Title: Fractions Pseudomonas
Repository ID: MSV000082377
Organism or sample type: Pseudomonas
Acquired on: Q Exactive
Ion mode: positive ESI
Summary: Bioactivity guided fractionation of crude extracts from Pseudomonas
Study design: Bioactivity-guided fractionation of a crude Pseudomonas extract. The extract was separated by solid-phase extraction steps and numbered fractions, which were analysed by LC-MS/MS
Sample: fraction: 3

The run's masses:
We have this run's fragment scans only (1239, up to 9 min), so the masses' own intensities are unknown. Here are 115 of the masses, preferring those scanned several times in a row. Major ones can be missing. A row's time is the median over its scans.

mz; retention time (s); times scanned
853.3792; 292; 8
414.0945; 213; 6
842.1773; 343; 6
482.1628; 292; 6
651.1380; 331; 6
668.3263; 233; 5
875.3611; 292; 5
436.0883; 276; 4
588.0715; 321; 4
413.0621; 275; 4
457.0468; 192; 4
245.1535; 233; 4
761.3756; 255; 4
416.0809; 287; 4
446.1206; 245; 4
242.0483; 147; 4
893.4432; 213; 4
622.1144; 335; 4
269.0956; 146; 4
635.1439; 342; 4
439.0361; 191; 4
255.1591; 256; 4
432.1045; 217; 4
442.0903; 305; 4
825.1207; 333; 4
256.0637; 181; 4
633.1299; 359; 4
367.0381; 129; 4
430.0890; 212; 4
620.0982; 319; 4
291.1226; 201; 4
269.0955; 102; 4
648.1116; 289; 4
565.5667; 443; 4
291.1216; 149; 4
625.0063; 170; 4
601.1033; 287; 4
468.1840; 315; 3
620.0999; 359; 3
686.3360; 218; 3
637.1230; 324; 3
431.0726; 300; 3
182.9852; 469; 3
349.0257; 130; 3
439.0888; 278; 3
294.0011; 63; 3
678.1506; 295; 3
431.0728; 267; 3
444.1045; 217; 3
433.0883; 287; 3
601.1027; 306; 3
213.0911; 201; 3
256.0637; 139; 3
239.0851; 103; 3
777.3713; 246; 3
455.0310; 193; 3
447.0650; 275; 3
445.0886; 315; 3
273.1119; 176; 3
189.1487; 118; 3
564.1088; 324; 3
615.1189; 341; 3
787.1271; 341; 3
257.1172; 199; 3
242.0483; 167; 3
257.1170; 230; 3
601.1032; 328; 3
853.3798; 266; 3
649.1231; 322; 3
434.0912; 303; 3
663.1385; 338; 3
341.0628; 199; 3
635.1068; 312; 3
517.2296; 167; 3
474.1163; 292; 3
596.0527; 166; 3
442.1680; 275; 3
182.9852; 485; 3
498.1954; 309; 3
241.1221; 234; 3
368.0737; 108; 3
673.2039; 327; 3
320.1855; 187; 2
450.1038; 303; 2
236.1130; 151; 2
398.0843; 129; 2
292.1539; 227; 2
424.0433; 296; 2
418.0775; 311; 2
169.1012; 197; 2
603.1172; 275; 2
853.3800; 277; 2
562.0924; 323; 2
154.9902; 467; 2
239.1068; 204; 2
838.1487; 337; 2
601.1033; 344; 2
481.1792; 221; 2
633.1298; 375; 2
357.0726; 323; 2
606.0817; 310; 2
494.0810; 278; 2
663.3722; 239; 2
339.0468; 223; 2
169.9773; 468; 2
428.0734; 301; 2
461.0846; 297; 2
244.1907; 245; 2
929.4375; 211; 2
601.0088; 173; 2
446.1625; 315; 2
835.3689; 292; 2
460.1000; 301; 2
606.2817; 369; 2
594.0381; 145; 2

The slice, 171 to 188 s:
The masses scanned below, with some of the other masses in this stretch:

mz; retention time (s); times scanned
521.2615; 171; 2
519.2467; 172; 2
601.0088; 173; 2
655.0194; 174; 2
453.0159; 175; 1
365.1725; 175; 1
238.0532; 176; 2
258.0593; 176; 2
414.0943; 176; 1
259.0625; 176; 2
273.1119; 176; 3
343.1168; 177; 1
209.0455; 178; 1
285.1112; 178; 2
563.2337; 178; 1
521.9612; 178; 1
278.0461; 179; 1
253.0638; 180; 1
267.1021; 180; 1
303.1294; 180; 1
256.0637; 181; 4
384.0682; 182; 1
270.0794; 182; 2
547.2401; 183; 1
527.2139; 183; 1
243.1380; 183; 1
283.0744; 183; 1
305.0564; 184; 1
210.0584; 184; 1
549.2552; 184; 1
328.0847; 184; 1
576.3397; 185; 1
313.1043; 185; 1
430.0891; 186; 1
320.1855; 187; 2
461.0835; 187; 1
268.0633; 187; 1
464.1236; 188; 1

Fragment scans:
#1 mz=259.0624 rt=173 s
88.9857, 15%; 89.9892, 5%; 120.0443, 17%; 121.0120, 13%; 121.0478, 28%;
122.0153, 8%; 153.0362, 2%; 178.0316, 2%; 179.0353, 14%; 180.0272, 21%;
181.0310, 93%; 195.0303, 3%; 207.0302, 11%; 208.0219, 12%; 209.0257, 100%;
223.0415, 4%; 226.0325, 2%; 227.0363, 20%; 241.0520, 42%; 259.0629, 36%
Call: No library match. Formula: undetermined. Losses from the precursor: H2O to 241.0520, CH4O to 227.0363.

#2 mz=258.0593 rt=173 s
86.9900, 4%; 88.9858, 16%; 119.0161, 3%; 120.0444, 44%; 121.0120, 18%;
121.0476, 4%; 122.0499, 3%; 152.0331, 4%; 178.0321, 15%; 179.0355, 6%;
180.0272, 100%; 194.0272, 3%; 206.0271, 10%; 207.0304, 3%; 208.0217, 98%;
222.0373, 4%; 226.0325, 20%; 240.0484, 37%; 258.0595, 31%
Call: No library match. Candidate ion formulas, none certain: C8H13NNaO7+, score 0.31. Losses from the precursor: H2O to 240.0484, CH4O to 226.0325.

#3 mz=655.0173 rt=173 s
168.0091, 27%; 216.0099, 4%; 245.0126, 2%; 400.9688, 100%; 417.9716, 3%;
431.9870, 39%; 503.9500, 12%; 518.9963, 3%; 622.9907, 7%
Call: Likely inorganic or metal-containing ion. Confidence 0.80.

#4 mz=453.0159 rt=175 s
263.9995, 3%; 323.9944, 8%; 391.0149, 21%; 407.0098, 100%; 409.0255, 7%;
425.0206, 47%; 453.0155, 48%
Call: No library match. Formula: undetermined. Losses from the precursor: CO to 425.0206, CH2O2 to 407.0098.

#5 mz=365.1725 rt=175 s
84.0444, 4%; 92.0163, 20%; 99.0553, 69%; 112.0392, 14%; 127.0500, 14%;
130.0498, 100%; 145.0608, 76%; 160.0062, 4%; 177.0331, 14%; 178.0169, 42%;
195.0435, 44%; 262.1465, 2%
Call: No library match. Candidate ion formulas, none certain: C15H29N2O6S+, score 0.11. Fragments with one fitting formula: 145.0608 C5H9N2O3+, 130.0498 C5H8NO3+, 127.0500 C5H7N2O2+, 112.0392 C5H6NO2+, 99.0553 C4H7N2O+.

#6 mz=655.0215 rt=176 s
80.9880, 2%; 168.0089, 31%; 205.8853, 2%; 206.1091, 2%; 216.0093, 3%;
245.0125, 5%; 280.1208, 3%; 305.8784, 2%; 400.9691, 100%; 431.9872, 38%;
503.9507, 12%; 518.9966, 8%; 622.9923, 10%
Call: Likely inorganic or metal-containing ion. Confidence 0.80.

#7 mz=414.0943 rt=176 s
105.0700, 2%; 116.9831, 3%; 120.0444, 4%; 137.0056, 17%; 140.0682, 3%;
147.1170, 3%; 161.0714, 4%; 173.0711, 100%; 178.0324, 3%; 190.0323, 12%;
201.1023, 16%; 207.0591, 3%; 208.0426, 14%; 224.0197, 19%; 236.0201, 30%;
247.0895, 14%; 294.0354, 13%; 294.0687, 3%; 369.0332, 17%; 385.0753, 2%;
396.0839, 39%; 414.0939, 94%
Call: Ion formula probably C20H20N3O3S2+. Confidence 0.54.
Peaks: 120.0444: C7H6NO+ | 137.0056: C7H5OS+ | 173.0711: C10H9N2O+ | 190.0323: C10H8NOS+ | 201.1023: C12H13N2O+ | 208.0426: C10H10NO2S+ | 224.0197: C10H10NOS2+ | 236.0201: C11H10NOS2+ | 247.0895: C13H15N2OS+ | 294.0354: C12H12N3O2S2+ | 396.0839: C20H18N3O2S2+ (H2O lost) | 414.0939: precursor

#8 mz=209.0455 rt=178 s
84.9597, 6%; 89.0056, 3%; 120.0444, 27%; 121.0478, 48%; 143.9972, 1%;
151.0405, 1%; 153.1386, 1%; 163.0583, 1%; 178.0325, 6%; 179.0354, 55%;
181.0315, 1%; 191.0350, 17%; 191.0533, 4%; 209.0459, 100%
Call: Composition C10H10NO2S+; not identified further. The selected precursor is its M+1 isotope peak.

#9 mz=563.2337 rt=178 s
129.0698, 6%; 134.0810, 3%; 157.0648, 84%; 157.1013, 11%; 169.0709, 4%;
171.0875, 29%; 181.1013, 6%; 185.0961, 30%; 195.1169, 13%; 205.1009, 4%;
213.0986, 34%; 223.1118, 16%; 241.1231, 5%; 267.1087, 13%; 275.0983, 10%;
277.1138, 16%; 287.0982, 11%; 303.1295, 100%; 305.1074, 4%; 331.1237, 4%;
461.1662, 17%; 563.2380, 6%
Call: Ion formula probably C26H35N4O10+. Confidence 0.59.
Peaks: 129.0698: C10H9+ | 157.0648: C11H9O+ | 157.1013: C12H13+ | 171.0875: C6H11N4O2+ | 181.1013: C14H13+ | 185.0961: C13H13O+ | 195.1169: C15H15+ | 205.1009: C16H13+ | 213.0986: C8H13N4O3+ | 223.1118: C16H15O+ | 241.1231: C16H17O2+ | 277.1138: C9H17N4O6+ | 461.1662: C21H25N4O8+ | 563.2380: precursor

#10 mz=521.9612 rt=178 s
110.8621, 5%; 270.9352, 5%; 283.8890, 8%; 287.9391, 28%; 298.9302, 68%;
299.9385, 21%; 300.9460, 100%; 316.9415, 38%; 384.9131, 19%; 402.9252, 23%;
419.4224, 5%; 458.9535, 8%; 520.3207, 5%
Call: Likely inorganic or metal-containing ion. Confidence 0.65.

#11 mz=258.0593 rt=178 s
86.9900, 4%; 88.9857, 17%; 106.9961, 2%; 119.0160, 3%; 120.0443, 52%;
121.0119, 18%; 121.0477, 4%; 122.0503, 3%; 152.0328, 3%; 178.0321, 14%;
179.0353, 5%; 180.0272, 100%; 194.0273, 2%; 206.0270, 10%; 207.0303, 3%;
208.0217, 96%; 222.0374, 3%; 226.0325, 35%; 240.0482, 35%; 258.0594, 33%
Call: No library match. Candidate ion formulas, none certain: C8H13NNaO7+, score 0.31. Losses from the precursor: H2O to 240.0482, CH4O to 226.0325.

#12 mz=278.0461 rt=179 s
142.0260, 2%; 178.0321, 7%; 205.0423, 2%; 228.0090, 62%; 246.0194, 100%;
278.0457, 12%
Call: Likely formula C11H13NO4S ([M+Na]+, ion C11H13NNaO4S+). Another ion of the same compound would help confirm this. Confidence 0.91.
Peaks: 178.0321: C9H8NOS+ | 246.0194: C10H9NNaO3S+ (CH4O lost) | 278.0457: precursor

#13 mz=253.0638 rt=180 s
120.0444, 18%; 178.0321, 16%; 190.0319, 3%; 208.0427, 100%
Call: Likely formula C11H12N2O3S ([M+H]+, ion C11H13N2O3S+). Confidence 0.89.
Peaks: 120.0444: C7H6NO+ | 178.0321: C9H8NOS+ (C2H5NO2 lost) | 208.0427: C10H10NO2S+ (CH3NO lost)

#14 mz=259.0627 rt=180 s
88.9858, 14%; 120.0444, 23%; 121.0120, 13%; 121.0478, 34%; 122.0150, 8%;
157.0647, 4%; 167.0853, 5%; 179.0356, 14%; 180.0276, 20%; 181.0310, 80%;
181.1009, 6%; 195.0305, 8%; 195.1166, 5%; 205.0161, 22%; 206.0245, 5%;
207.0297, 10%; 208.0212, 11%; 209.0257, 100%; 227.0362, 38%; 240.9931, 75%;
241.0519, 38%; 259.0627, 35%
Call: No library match. Formula: undetermined. Losses from the precursor: H2O to 241.0519, CH4O to 227.0362.

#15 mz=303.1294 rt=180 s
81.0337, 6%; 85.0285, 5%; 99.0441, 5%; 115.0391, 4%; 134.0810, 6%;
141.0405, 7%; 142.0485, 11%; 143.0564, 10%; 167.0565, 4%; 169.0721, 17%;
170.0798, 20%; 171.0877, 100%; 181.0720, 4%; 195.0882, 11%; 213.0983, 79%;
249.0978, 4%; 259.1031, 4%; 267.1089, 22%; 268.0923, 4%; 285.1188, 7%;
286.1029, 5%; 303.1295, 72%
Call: Composition C11H19N4O6+; not identified further. Confidence 0.97.
Peaks: 81.0337: C5H5O+ | 85.0285: C4H5O2+ | 99.0441: C5H7O2+ | 134.0810: C5H12NO3+ | 141.0405: C4H5N4O2+ | 142.0485: C4H6N4O2+• | 143.0564: C4H7N4O2+ | 169.0721: C6H9N4O2+ | 170.0798: C6H10N4O2+• | 171.0877: C6H11N4O2+ | 195.0882: C8H11N4O2+ | 213.0983: C8H13N4O3+ (C3H6O3 lost) | 267.1089: C11H15N4O4+ (2 H2O lost) | 268.0923: C11H14N3O5+ (H2O + NH3 lost) | 285.1188: C11H17N4O5+ (H2O lost) | 286.1029: C11H16N3O6+ (NH3 lost) | 303.1295: precursor

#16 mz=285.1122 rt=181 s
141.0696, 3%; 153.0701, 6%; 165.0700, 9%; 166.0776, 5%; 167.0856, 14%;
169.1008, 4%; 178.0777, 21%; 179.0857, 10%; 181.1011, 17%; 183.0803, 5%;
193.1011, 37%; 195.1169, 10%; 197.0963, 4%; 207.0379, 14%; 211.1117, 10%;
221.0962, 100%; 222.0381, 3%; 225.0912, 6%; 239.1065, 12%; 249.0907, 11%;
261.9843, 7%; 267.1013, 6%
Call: Likely formula C17H16O4 ([M+H]+, ion C17H17O4+). Confidence 0.96.
Peaks: 153.0701: C12H9+ | 165.0700: C13H9+ | 167.0856: C13H11+ | 178.0777: C14H10+• | 179.0857: C14H11+ | 181.1011: C14H13+ | 183.0803: C13H11O+ | 193.1011: C15H13+ (C2H4O4 lost) | 195.1169: C15H15+ (C2H2O4 lost) | 197.0963: C14H13O+ (C3H4O3 lost) | 211.1117: C15H15O+ (C2H2O3 lost) | 221.0962: C16H13O+ (CH2O2 + H2O lost) | 225.0912: C15H13O2+ (C2H4O2 lost) | 239.1065: C16H15O2+ (CH2O2 lost) | 249.0907: C17H13O2+ (2 H2O lost) | 267.1013: C17H15O3+ (H2O lost)

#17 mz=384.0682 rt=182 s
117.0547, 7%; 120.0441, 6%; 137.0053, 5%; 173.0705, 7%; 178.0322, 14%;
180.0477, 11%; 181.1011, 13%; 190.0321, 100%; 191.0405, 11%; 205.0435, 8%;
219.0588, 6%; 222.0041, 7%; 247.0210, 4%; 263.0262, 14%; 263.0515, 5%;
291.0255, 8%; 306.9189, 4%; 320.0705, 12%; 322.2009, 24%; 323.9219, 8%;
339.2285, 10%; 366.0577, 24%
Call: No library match. Candidate ion formulas, none certain: C15H18N3O5S2+, score 0.59. If right, neutral C15H17N3O5S2, [M+H]+. If C15H18N3O5S2+: assigned ions: 366.0577 C15H16N3O4S2+, 320.0705 C14H14N3O4S+, 291.0255 C13H11N2O2S2+, 263.0515 C9H15N2O3S2+, 247.0210 C8H11N2O3S2+, 222.0041 C10H8NOS2+, 219.0588 C11H11N2OS+, 205.0435 C10H9N2OS+, 190.0321 C10H8NOS+, 180.0477 C9H10NOS+, 178.0322 C9H8NOS+, 173.0705 C10H9N2O+, 137.0053 C7H5OS+, 120.0441 C7H6NO+, 117.0547 C5H9O3+. Losses from the precursor: H2O to 366.0577.

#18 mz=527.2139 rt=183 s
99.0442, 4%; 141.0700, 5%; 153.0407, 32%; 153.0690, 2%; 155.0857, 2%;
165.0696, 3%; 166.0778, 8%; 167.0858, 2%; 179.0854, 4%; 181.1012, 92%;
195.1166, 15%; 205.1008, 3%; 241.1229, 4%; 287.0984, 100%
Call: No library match. Candidate ion formulas, none certain: C26H31N4O8+, score 0.10.

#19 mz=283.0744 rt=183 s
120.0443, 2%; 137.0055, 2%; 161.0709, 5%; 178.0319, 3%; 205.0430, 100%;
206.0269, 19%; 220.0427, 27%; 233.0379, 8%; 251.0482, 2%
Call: Ion formula probably C12H15N2O4S+. Confidence 0.77.
Peaks: 161.0709: C9H9N2O+ | 205.0430: C10H9N2OS+ (C2H6O3 lost) | 206.0269: C10H8NO2S+ (C2H7NO2 lost) | 220.0427: C11H10NO2S+ (CH5NO2 lost) | 233.0379: C11H9N2O2S+

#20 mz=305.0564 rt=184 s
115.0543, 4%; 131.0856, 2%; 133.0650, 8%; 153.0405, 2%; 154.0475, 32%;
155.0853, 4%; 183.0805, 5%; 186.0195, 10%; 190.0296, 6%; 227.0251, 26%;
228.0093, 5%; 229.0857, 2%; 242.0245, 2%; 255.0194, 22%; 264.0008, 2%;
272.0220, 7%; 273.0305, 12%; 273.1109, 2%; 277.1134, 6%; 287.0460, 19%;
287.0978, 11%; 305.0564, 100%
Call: Ion formula probably C12H14N2NaO4S+. Another ion of the same compound would help confirm this. Confidence 0.75.
Peaks: 115.0543: C9H7+ | 131.0856: C10H11+ | 133.0650: C9H9O+ | 154.0475: C5H9NNaO3+ | 155.0853: C12H11+ | 190.0296: C8H9NNaOS+ | 227.0251: C10H8N2NaOS+ (C2H6O3 lost) | 228.0093: C10H7NNaO2S+ (C2H7NO2 lost) | 242.0245: C11H9NNaO2S+ (CH5NO2 lost) | 273.0305: C11H10N2NaO3S+ (CH4O lost) | 287.0460: C12H12N2NaO3S+ (H2O lost) | 305.0564: precursor

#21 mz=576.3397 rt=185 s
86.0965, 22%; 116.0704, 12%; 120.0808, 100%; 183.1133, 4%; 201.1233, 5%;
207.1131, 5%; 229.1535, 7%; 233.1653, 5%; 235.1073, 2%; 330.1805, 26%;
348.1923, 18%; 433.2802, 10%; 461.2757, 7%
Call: Likely formula C29H45N5O7 ([M+H]+, ion C29H46N5O7+). Confidence 1.00. Class: Polypeptides.
Ranked candidates for C29H45N5O7 [M+H]+: 6% CCC(C)C(NC(=O)C(CC(C)C)NC(=O)C(CO)NC(=O)C(N)Cc1ccccc1)C(=O)N1CCCC1C(=O)O (in silico) | 4% CCC(C)C(NC(=O)C(N)Cc1ccccc1)C(=O)NC(CO)C(=O)NC(C(=O)N1CCCC1C(=O)O)C(C)CC (in silico) | 90% not listed
Peaks: 86.0965: C5H12N+ | 116.0704: C5H10NO2+ | 120.0808: C8H10N+ | 183.1133: C9H15N2O2+ | 201.1233: C9H17N2O3+ | 207.1131: C11H15N2O2+ | 233.1653: C14H21N2O+ | 330.1805: C18H24N3O3+ | 348.1923: C18H26N3O4+ | 433.2802: C23H37N4O4+ | 461.2757: C24H37N4O5+

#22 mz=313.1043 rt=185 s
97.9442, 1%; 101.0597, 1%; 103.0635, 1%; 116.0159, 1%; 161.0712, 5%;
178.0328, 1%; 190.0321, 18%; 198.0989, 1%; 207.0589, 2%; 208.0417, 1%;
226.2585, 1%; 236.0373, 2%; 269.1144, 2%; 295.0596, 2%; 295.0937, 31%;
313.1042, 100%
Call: Ion formula probably C16H18NaO5+. Another ion of the same compound would help confirm this. Confidence 0.89.
Peaks: 269.1144: C15H18NaO3+ (CO2 lost) | 295.0937: C16H16NaO4+ (H2O lost) | 313.1042: precursor

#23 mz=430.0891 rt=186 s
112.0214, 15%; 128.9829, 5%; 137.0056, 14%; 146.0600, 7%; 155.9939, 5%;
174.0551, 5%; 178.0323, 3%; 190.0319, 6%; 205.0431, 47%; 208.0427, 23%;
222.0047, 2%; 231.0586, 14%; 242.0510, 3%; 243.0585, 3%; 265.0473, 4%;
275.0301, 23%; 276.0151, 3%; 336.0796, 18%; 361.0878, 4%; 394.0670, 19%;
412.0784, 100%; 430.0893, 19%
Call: Likely formula C20H19N3O4S2 ([M+H]+, ion C20H20N3O4S2+). Confidence 0.86.
Peaks: 112.0214: C5H6NS+ | 128.9829: C5H5S2+ | 137.0056: C7H5OS+ | 146.0600: C9H8NO+ | 155.9939: C6H6NS2+ | 174.0551: C10H8NO2+ | 190.0319: C10H8NOS+ | 205.0431: C10H9N2OS+ | 208.0427: C10H10NO2S+ | 231.0586: C12H11N2OS+ | 275.0301: C13H11N2OS2+ | 336.0796: C18H14N3O2S+ (C2H6O2S lost) | 394.0670: C20H16N3O2S2+ (2 H2O lost) | 412.0784: C20H18N3O3S2+ (H2O lost) | 430.0893: precursor

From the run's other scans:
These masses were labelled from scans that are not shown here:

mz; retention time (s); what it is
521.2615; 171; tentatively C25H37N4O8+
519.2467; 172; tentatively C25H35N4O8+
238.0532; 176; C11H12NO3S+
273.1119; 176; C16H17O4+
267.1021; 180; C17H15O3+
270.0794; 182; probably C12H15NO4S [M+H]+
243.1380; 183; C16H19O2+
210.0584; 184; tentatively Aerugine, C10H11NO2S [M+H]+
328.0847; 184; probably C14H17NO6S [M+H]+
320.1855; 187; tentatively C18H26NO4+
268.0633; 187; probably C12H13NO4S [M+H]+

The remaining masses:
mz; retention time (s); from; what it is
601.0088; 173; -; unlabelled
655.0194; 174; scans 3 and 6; probably an inorganic or metal-containing ion
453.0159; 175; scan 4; unlabelled
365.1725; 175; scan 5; unlabelled
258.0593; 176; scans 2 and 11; unlabelled
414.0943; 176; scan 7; tentatively C20H20N3O3S2+
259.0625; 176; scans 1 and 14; unlabelled
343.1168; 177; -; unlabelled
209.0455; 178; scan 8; perhaps an isotope peak of C10H10NO2S+
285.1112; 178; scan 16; probably C17H16O4 [M+H]+
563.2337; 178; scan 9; tentatively C26H35N4O10+
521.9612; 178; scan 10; probably an inorganic or metal-containing ion
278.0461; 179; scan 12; probably C11H13NO4S [M+Na]+
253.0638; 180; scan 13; probably C11H12N2O3S [M+H]+
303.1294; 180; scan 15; C11H19N4O6+
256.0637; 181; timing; probably [M+H]+ of the molecule that gives 278.0461 (C11H13NO4S)
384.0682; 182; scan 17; unlabelled
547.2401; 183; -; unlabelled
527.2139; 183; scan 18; unlabelled
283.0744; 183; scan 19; tentatively C12H15N2O4S+
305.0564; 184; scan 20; tentatively C12H14N2NaO4S+
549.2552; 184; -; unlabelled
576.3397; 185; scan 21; probably C29H45N5O7 [M+H]+
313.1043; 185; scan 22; tentatively C16H18NaO5+
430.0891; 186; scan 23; probably C20H19N3O4S2 [M+H]+
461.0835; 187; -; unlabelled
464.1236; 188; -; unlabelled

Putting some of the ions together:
- At 179 s, 2 masses probably come from one molecule, C11H13NO4S: 278.0461 [M+Na]+ and 256.0637 [M+H]+.